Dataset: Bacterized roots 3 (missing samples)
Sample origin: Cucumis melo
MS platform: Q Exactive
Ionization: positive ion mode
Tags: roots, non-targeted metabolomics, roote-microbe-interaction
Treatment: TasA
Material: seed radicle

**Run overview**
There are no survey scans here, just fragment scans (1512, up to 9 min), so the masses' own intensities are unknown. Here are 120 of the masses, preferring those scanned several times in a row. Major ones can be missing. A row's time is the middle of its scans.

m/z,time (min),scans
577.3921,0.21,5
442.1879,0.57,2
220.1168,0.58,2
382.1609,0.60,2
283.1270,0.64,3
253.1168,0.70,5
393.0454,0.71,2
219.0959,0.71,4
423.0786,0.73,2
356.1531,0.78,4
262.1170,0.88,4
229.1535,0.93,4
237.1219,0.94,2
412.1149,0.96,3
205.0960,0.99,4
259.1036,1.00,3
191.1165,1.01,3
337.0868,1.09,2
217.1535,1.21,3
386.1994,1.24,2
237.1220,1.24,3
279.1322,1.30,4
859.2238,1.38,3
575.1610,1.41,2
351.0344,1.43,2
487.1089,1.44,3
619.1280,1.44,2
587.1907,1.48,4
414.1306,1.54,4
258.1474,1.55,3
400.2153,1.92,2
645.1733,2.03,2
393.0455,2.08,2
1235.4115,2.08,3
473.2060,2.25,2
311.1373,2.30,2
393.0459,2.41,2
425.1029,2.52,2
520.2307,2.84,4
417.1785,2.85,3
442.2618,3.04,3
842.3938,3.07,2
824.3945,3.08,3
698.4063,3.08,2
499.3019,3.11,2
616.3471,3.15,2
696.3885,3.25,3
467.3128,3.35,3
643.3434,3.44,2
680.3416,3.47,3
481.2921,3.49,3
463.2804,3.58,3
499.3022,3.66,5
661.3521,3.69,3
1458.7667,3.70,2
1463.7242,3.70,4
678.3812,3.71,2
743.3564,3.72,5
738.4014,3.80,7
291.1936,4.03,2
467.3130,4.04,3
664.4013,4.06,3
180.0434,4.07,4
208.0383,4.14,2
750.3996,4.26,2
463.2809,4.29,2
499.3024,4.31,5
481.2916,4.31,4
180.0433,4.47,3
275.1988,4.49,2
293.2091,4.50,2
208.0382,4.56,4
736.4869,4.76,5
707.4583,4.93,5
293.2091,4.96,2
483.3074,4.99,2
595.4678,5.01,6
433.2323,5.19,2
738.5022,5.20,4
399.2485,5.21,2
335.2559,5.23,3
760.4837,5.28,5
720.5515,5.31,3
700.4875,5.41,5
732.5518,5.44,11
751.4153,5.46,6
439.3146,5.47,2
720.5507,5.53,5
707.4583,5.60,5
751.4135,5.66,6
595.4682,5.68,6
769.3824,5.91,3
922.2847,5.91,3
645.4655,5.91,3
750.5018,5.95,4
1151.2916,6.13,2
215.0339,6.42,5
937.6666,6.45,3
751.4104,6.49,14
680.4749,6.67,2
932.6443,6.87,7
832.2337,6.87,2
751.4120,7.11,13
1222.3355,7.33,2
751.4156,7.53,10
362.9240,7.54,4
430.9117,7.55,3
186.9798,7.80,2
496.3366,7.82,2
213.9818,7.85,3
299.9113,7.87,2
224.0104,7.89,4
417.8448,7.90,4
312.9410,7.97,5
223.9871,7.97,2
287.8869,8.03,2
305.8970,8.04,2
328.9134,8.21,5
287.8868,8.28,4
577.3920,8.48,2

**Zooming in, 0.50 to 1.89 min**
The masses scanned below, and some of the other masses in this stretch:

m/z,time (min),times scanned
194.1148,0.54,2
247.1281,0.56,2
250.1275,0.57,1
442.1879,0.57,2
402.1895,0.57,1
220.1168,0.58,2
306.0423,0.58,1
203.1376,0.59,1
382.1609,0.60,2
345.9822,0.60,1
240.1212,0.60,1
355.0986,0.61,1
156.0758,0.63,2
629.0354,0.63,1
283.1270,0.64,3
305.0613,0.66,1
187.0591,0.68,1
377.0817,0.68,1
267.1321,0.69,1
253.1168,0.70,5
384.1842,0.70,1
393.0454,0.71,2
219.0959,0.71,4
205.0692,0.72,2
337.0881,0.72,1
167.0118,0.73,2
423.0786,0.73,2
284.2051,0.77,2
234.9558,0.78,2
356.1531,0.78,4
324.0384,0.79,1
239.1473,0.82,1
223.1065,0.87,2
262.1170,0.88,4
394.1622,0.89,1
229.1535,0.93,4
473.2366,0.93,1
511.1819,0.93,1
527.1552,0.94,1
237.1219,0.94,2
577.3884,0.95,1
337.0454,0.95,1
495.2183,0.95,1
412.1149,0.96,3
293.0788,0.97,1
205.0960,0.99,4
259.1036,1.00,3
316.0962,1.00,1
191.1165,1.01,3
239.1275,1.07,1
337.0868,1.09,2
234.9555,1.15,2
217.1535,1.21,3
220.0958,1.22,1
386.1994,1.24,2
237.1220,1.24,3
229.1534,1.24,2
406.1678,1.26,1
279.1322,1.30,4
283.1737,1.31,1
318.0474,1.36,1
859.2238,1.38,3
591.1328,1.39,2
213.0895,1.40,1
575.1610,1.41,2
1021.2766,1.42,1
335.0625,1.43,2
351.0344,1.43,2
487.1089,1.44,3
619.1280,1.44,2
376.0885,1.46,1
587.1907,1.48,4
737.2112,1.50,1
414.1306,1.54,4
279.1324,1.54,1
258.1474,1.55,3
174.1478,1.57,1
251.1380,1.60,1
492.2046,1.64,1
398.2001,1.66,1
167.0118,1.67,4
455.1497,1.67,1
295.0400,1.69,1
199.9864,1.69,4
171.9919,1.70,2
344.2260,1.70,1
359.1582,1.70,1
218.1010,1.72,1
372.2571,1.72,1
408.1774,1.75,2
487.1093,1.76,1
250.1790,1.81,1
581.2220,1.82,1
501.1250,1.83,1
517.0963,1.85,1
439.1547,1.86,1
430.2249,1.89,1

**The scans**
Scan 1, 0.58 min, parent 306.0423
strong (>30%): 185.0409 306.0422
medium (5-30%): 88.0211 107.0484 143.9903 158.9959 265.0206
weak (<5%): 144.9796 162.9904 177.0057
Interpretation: Likely CN(C)C(=S)SC1OC(CO)C(O)C(O)C1O (C9H17NO5S2, [M+Na]+).
Fragment ions: 88.0211: C3H6NS+; 107.0484: C7H7O+; 143.9903: C3H7NNaS2+; 306.0422: C9H17NNaO5S2+ (precursor)
Structure candidates for C9H17NO5S2 [M+Na]+, most likely first: CN(C)C(=S)SC1OC(CO)C(O)C(O)C1O 71%; other 29%

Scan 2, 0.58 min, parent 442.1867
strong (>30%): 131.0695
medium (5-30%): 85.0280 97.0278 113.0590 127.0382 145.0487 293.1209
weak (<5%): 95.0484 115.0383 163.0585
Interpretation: Formula candidates: C21H32NO7S+ 0.84. Under C21H32NO7S+: fragment formulas: 163.0585 C6H11O5+, 145.0487 C6H9O4+, 131.0695 C6H11O3+, 127.0382 C6H7O3+, 115.0383 C5H7O3+, 113.0590 C6H9O2+, 97.0278 C5H5O2+, 85.0280 C4H5O2+. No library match.

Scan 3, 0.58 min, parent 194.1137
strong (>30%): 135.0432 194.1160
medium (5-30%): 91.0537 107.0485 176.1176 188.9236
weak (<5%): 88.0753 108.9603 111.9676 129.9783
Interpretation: Ion formula probably C11H16NO2+.
Fragment ions: 91.0537: C7H7+; 107.0485: C7H7O+ loss of C4H9NO; 135.0432: C8H7O2+ loss of C3H9N; 194.1160: C11H16NO2+ (precursor)

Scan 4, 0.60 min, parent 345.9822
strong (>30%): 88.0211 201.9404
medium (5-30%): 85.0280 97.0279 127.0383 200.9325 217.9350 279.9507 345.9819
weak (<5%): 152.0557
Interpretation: Fragments with one fitting formula: 127.0383 C6H7O3+, 97.0279 C5H5O2+, 85.0280 C4H5O2+. Formula candidates: C9H9NNaO10S+ 0.15. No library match.

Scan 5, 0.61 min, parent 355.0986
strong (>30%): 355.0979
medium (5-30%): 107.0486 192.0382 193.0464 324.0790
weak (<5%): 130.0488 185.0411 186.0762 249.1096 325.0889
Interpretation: Tentatively Leonuriside A, COc1cc(O)cc(OC)c1OC1OC(CO)C(O)C(O)C1O or a related isomer (C14H20O9, [M+Na]+).
Fragment ions: 107.0486: C7H7O+; 185.0411: C6H10NaO5+; 192.0382: C8H9NaO4+•; 193.0464: C8H10NaO4+; 324.0790: C13H17NaO8+•; 355.0979: C14H20NaO9+ (precursor)
Structure candidates for C14H20O9 [M+Na]+, most likely first: Leonuriside A, COc1cc(O)cc(OC)c1OC1OC(CO)C(O)C(O)C1O 32%; Koaburaside, COc1cc(OC2OC(CO)C(O)C(O)C2O)cc(OC)c1O 16%; other 52%

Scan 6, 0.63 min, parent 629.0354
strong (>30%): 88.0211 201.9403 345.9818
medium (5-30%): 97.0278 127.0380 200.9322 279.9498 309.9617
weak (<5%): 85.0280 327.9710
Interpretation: Likely inorganic or metal-containing ion.

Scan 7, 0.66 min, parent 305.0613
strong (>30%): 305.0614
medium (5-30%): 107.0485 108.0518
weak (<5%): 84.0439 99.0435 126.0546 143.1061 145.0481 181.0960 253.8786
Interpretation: Fragments with one fitting formula: 107.0485 C7H7O+, 99.0435 C5H7O2+, 84.0439 C4H6NO+. No confident formula. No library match.

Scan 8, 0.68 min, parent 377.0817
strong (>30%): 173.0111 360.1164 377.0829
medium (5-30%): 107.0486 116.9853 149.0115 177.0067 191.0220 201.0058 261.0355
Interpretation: Comes out with scan 5, and together they fit one molecule, C14H20O9, as [M+Na]+ there and [M+2Na-H]+ here. Going by this scan only: Fragments with one fitting formula: 107.0486 C7H7O+. No confident formula. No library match.

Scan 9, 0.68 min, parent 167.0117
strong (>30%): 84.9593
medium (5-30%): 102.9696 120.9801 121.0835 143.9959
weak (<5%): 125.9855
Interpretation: Likely inorganic or metal-containing ion.

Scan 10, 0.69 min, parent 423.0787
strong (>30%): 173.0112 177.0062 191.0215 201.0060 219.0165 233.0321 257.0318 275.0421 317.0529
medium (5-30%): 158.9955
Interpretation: Likely metal adduct ion.

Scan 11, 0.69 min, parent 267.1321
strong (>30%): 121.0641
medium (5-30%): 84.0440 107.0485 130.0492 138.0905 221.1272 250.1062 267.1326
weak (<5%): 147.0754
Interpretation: Likely gamma-glutamyltyramine, NC(CCC(=O)NCCc1ccc(O)cc1)C(=O)O (C13H18N2O4, [M+H]+).
Fragment ions: 84.0440: C4H6NO+; 107.0485: C7H7O+ hydroxybenzyl; 121.0641: C8H9O+ (*CCc1ccc(O)cc1); 130.0492: C5H8NO3+ (*C(=O)CCC(N)C(=O)O); 138.0905: C8H12NO+ (*NCCc1ccc(O)cc1); 221.1272: C12H17N2O2+ loss of CH2O2; 250.1062: C13H16NO4+ loss of NH3; 267.1326: C13H19N2O4+ (precursor)
Structure candidates for C13H18N2O4 [M+H]+, most likely first: gamma-glutamyltyramine, NC(CCC(=O)NCCc1ccc(O)cc1)C(=O)O 71%; NC(=O)CCC(NCCc1ccc(O)cc1)C(=O)O 3%; other 26%

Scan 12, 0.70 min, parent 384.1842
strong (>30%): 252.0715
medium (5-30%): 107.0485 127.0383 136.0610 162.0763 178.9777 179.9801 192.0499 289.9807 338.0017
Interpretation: Ion formula probably C15H30NO10+. Another ion of the same compound would help confirm this.

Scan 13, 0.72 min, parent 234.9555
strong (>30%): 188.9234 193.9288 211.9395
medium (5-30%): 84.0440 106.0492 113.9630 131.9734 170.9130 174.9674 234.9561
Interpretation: Likely inorganic or metal-containing ion. A better scan would help confirm this.

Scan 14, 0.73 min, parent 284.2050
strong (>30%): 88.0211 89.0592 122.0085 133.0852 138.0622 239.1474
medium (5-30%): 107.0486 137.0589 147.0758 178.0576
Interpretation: Ion formula C12H30NO6+; adduct and structure open. A better scan would help confirm this.

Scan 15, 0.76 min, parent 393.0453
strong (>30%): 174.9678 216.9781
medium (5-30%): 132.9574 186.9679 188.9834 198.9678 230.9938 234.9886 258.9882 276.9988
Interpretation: Reads as iron adduct ion (FeC13H21O10+).

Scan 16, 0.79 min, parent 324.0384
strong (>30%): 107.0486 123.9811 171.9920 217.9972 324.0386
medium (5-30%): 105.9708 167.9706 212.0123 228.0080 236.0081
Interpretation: Reads as iron adduct ion (FeC12H16N2O5+).

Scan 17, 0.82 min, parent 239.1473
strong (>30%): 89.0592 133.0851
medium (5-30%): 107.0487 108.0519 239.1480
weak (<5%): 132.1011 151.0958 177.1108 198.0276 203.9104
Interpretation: Tentatively pentaethylene glycol, OCCOCCOCCOCCOCCO (C10H22O6, [M+H]+).
Fragment ions: 89.0592: C4H9O2+; 107.0487: C7H7O+; 133.0851: C6H13O3+; 177.1108: C8H17O4+ loss of C2H6O2; 239.1480: C10H23O6+ (precursor)
Structure candidates for C10H22O6 [M+H]+, most likely first: pentaethylene glycol, OCCOCCOCCOCCOCCO 63%; other 37%

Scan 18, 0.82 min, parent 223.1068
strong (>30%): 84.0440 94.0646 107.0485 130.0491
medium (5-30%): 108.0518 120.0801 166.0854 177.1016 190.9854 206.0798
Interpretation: Tentatively H-glu(anilide)-oh, NC(CCC(=O)Nc1ccccc1)C(=O)O (C11H14N2O3, [M+H]+).
Fragment ions: 84.0440: C4H6NO+; 94.0646: C6H8N+; 107.0485: C7H7O+; 120.0801: C8H10N+; 130.0491: C5H8NO3+ loss of C6H7N; 166.0854: C9H12NO2+ loss of C2H3NO; 177.1016: C10H13N2O+ loss of CH2O2; 206.0798: C11H12NO3+ loss of NH3
Structure candidates for C11H14N2O3 [M+H]+, most likely first: H-glu(anilide)-oh, NC(CCC(=O)Nc1ccccc1)C(=O)O 65%; other 35%

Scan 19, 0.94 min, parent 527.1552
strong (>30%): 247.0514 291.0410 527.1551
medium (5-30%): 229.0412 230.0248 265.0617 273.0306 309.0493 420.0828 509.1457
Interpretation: Losses from the precursor: H2O to 509.1457. No confident formula. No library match.

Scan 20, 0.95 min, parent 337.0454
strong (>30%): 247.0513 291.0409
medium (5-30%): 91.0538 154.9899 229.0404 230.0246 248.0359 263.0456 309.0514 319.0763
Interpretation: Reads as iron adduct ion (FeC13H17N2O5+).

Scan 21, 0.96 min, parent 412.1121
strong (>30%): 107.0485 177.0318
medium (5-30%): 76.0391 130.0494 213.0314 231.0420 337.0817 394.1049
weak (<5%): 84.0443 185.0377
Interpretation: Fragments with one fitting formula: 130.0494 C5H8NO3+, 107.0485 C7H7O+, 76.0391 C2H6NO2+. Formula candidates: C17H19FN3O8+ 0.15. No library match.

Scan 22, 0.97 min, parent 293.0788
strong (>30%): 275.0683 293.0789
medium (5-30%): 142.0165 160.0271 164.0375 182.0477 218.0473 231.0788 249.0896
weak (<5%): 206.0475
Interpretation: Reads as calcium adduct ion (CaC12H17N2O4+).

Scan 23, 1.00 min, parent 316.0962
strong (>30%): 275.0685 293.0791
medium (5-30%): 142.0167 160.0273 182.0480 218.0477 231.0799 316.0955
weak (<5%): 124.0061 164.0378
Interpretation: Reads as calcium adduct ion (CaC16H20O4+).

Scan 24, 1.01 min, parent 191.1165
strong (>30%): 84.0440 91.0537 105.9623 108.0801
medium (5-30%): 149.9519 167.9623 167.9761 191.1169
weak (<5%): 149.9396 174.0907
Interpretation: Likely formula C11H14N2O ([M+H]+, ion C11H15N2O+).
Fragment ions: 84.0440: C4H6NO+; 91.0537: C7H7+; 108.0801: C7H10N+ loss of C4H5NO; 174.0907: C11H12NO+ loss of NH3; 191.1169: C11H15N2O+ (precursor)

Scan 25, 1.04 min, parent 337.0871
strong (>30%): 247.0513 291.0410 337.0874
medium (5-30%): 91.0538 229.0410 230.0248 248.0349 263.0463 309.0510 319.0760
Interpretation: Losses from the precursor: H2O to 319.0760. Fragments with one fitting formula: 91.0538 C7H7+. No confident formula. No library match.

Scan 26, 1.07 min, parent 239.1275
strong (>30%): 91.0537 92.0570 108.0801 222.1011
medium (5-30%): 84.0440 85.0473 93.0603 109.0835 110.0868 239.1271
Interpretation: Ion formula probably C12H17N2O3+. What was isolated is the M+2 isotope of that ion.

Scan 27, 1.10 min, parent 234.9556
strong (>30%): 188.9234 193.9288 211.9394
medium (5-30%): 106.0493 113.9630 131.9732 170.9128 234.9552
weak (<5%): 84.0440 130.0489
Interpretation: Likely inorganic or metal-containing ion.

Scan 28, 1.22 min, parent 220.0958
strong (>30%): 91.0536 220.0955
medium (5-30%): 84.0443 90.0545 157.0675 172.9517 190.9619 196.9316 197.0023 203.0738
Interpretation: Ion formula probably C12H14NO3+.
Fragment ions: 84.0443: C4H6NO+; 90.0545: C3H8NO2+; 91.0536: C7H7+; 220.0955: C12H14NO3+ (precursor)

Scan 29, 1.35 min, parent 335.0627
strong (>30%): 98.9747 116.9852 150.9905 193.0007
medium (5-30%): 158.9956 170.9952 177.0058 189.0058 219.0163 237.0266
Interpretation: Likely metal adduct ion.

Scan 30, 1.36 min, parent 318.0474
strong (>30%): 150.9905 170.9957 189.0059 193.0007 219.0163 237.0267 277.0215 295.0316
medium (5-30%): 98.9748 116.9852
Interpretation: Likely metal adduct ion.

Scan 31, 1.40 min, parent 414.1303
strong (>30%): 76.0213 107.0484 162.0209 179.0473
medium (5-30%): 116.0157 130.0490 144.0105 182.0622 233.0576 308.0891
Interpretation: Tentatively S-(4-Hydroxybenzyl)glutathione, NC(CCC(=O)NC(CSCc1ccc(O)cc1)C(=O)NCC(=O)O)C(=O)O or a related isomer (C17H23N3O7S, [M+H]+).
Fragment ions: 76.0213: C2H6NS+; 107.0484: C7H7O+; 116.0157: C4H6NOS+; 130.0490: C5H8NO3+; 144.0105: C5H6NO2S+; 162.0209: C5H8NO3S+; 182.0622: C9H12NOS+; 308.0891: C10H18N3O6S+
Structure candidates for C17H23N3O7S [M+H]+, most likely first: S-(4-Hydroxybenzyl)glutathione, NC(CCC(=O)NC(CSCc1ccc(O)cc1)C(=O)NCC(=O)O)C(=O)O 17%; NC(CCC(=O)NC(CSCc1ccccc1O)C(=O)NCC(=O)O)C(=O)O 3%; other 80%

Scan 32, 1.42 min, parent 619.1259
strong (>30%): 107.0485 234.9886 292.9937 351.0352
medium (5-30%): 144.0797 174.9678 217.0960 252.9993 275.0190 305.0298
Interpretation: Fragments with one fitting formula: 144.0797 C10H10N+, 107.0485 C7H7O+. No confident formula. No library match.

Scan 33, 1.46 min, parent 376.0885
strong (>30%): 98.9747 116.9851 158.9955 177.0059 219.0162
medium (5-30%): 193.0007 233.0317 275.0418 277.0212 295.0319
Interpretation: Likely metal adduct ion.

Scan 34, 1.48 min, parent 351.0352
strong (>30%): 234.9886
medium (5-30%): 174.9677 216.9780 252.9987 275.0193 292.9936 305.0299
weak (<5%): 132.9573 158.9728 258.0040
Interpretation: Reads as iron adduct ion (FeC11H19O9+).

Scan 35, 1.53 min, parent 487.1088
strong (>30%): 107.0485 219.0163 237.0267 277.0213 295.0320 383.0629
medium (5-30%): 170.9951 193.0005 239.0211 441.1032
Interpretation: Losses from the precursor: CH2O2 to 441.1032. Fragments with one fitting formula: 107.0485 C7H7O+. No confident formula. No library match.

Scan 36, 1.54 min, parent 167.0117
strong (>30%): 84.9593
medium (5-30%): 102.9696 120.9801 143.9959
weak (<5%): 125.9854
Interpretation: Likely inorganic or metal-containing ion.

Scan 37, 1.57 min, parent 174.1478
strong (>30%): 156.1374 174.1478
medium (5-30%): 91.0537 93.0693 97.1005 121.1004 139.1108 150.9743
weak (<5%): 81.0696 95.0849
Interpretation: Tentatively 9-aminononanoic acid, NCCCCCCCCC(=O)O (C9H19NO2, [M+H]+).
Fragment ions: 81.0696: C6H9+; 91.0537: C7H7+; 93.0693: C7H9+; 97.1005: C7H13+ loss of C2H7NO2; 121.1004: C9H13+ loss of 2 H2O + NH3; 139.1108: C9H15O+ loss of H2O + NH3; 156.1374: C9H18NO+ loss of H2O; 174.1478: C9H20NO2+ (precursor)
Structure candidates for C9H19NO2 [M+H]+, most likely first: 9-aminononanoic acid, NCCCCCCCCC(=O)O 65%; other 35%

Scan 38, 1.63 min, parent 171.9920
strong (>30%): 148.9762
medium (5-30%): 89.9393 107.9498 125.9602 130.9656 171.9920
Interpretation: Likely inorganic or metal-containing ion.

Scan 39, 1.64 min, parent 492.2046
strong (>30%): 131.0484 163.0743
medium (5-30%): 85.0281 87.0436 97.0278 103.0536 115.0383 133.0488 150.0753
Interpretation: Likely formula C21H30O12 ([M+NH4]+, ion C21H34NO12+).
Fragment ions: 85.0281: C4H5O2+; 87.0436: C4H7O2+; 97.0278: C5H5O2+; 103.0536: C8H7+; 115.0383: C5H7O3+; 131.0484: C9H7O+; 133.0488: C5H9O4+; 150.0753: C5H12NO4+; 163.0743: C10H11O2+
Structure candidates for C21H30O12 [M+NH4]+, most likely first: COc1cc(C=CCO)ccc1OC1OC(CO)C(O)C(OC2OCC(O)(CO)C2O)C1O 6%; COc1cc(C=CCOC2OC(COC3OCC(O)(CO)C3O)C(O)C(O)C2O)ccc1O 4%; COc1cc(C=CCO)ccc1OC1OC(COC2OCC(O)(CO)C2O)C(O)C(O)C1O 4%; other 86%

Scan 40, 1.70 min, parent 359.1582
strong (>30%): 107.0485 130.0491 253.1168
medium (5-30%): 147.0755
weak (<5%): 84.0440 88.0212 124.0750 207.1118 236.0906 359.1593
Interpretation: Likely formula C19H22N2O5 ([M+H]+, ion C19H23N2O5+).
Fragment ions: 84.0440: C4H6NO+; 107.0485: C7H7O+; 130.0491: C5H8NO3+; 147.0755: C5H11N2O3+; 253.1168: C12H17N2O4+; 359.1593: C19H23N2O5+ (precursor)

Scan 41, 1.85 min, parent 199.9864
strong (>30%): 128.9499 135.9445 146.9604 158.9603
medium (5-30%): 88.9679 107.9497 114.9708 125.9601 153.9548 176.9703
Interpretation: Likely inorganic or metal-containing ion.

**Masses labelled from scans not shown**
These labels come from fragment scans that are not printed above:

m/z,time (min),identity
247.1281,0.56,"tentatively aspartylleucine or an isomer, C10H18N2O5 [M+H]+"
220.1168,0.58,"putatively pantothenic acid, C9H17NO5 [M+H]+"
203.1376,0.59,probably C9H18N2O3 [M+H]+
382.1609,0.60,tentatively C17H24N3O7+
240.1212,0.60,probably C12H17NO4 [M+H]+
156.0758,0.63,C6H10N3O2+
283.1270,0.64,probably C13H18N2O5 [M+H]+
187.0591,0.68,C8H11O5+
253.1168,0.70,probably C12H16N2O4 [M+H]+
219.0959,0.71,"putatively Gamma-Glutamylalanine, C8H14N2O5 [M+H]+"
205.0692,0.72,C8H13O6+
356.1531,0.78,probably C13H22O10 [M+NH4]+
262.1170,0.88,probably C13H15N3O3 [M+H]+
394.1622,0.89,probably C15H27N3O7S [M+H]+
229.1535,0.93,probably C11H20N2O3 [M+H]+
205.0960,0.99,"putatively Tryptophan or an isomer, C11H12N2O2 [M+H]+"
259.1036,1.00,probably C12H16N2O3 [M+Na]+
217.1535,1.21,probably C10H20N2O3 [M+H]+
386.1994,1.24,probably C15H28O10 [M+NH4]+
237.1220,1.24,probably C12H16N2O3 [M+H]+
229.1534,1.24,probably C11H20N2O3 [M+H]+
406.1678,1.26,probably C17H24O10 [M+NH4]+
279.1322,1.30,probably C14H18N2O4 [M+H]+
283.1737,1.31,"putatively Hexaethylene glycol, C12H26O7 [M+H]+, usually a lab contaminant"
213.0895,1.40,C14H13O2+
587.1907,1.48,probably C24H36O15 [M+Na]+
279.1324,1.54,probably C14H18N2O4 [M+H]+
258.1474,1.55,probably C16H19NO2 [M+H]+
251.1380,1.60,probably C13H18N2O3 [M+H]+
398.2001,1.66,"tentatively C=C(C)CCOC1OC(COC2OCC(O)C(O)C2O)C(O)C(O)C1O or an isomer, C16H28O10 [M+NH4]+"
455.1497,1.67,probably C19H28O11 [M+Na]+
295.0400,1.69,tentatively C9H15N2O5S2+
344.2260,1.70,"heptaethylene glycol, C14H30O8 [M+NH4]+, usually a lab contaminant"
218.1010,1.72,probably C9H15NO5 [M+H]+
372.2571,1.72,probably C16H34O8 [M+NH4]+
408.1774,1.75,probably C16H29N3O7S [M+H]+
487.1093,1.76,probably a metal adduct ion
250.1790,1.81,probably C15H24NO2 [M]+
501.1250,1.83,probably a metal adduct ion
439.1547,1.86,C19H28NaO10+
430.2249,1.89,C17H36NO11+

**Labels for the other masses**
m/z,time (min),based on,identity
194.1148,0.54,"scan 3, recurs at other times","tentatively C11H16NO2+ (perhaps background, or a peak's tail)"
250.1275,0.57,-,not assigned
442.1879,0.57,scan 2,not assigned
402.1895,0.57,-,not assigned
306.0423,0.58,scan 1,"likely CN(C)C(=S)SC1OC(CO)C(O)C(O)C1O, C9H17NO5S2 [M+Na]+"
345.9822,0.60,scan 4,not assigned
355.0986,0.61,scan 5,"tentatively Leonuriside A or an isomer, C14H20O9 [M+Na]+"
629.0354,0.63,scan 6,probably an inorganic or metal-containing ion
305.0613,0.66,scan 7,not assigned
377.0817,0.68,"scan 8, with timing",probably [M+2Na-H]+ of the molecule that gives 355.0986 (tentatively Leonuriside A or an isomer)
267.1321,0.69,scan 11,"likely gamma-glutamyltyramine, C13H18N2O4 [M+H]+"
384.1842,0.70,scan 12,tentatively C15H30NO10+
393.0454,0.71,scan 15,probably an iron adduct ion
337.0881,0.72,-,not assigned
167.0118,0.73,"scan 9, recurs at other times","probably an inorganic or metal-containing ion (perhaps background, or a peak's tail)"
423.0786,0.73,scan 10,probably a metal adduct ion
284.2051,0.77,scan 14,probably C12H30NO6+
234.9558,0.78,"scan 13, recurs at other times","probably an inorganic or metal-containing ion (perhaps background, or a peak's tail)"
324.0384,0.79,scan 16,probably an iron adduct ion
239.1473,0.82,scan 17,"tentatively pentaethylene glycol, C10H22O6 [M+H]+, usually a lab contaminant"
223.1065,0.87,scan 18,"tentatively H-glu(anilide)-oh, C11H14N2O3 [M+H]+"
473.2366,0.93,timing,probably [2M+H]+ of the molecule that gives 259.1036 (C12H16N2O3)
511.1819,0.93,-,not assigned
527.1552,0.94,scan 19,not assigned
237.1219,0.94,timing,probably [M+H]+ of the molecule that gives 259.1036 (C12H16N2O3)
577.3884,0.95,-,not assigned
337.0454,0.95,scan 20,probably an iron adduct ion
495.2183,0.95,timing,probably [2M+Na]+ of the molecule that gives 259.1036 (C12H16N2O3)
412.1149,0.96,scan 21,not assigned
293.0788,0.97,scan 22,probably a calcium adduct ion
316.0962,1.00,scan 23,probably a calcium adduct ion
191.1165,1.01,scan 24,probably C11H14N2O [M+H]+
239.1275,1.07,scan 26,perhaps an isotope peak of C12H17N2O3+
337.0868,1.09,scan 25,not assigned
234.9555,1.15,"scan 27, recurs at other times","probably an inorganic or metal-containing ion (perhaps background, or a peak's tail)"
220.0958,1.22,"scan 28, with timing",probably [M+H-NH3]+ of the molecule that gives 237.1220 (C12H16N2O3)
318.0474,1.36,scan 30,probably a metal adduct ion
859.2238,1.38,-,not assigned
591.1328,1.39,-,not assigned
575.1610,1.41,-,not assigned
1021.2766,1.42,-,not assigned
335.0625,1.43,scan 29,probably a metal adduct ion
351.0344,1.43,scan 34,probably an iron adduct ion
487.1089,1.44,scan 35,not assigned
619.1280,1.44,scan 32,not assigned
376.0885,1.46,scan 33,probably a metal adduct ion
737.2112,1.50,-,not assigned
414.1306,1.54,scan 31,"tentatively S-(4-Hydroxybenzyl)glutathione or an isomer, C17H23N3O7S [M+H]+"
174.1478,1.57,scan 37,"tentatively 9-aminononanoic acid, C9H19NO2 [M+H]+"
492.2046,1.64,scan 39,probably C21H30O12 [M+NH4]+
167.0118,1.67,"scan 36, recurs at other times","probably an inorganic or metal-containing ion (perhaps background, or a peak's tail)"
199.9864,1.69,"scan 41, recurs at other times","probably an inorganic or metal-containing ion (perhaps background, or a peak's tail)"
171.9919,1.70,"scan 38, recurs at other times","probably an inorganic or metal-containing ion (perhaps background, or a peak's tail)"
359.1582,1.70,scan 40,probably C19H22N2O5 [M+H]+
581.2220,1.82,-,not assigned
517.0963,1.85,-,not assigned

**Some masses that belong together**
- At 0.61 min, 2 masses probably come from one molecule, tentatively Leonuriside A or an isomer (C14H20O9): 355.0986 [M+Na]+ and 377.0817 [M+2Na-H]+.
- At 1.00 min, 4 masses probably come from one molecule, C12H16N2O3: 259.1036 [M+Na]+, 237.1219 [M+H]+, 473.2366 [2M+H]+ and 495.2183 [2M+Na]+.
- At 1.24 min, 2 masses probably come from one molecule, C12H16N2O3: 237.1220 [M+H]+ and 220.0958 [M+H-NH3]+.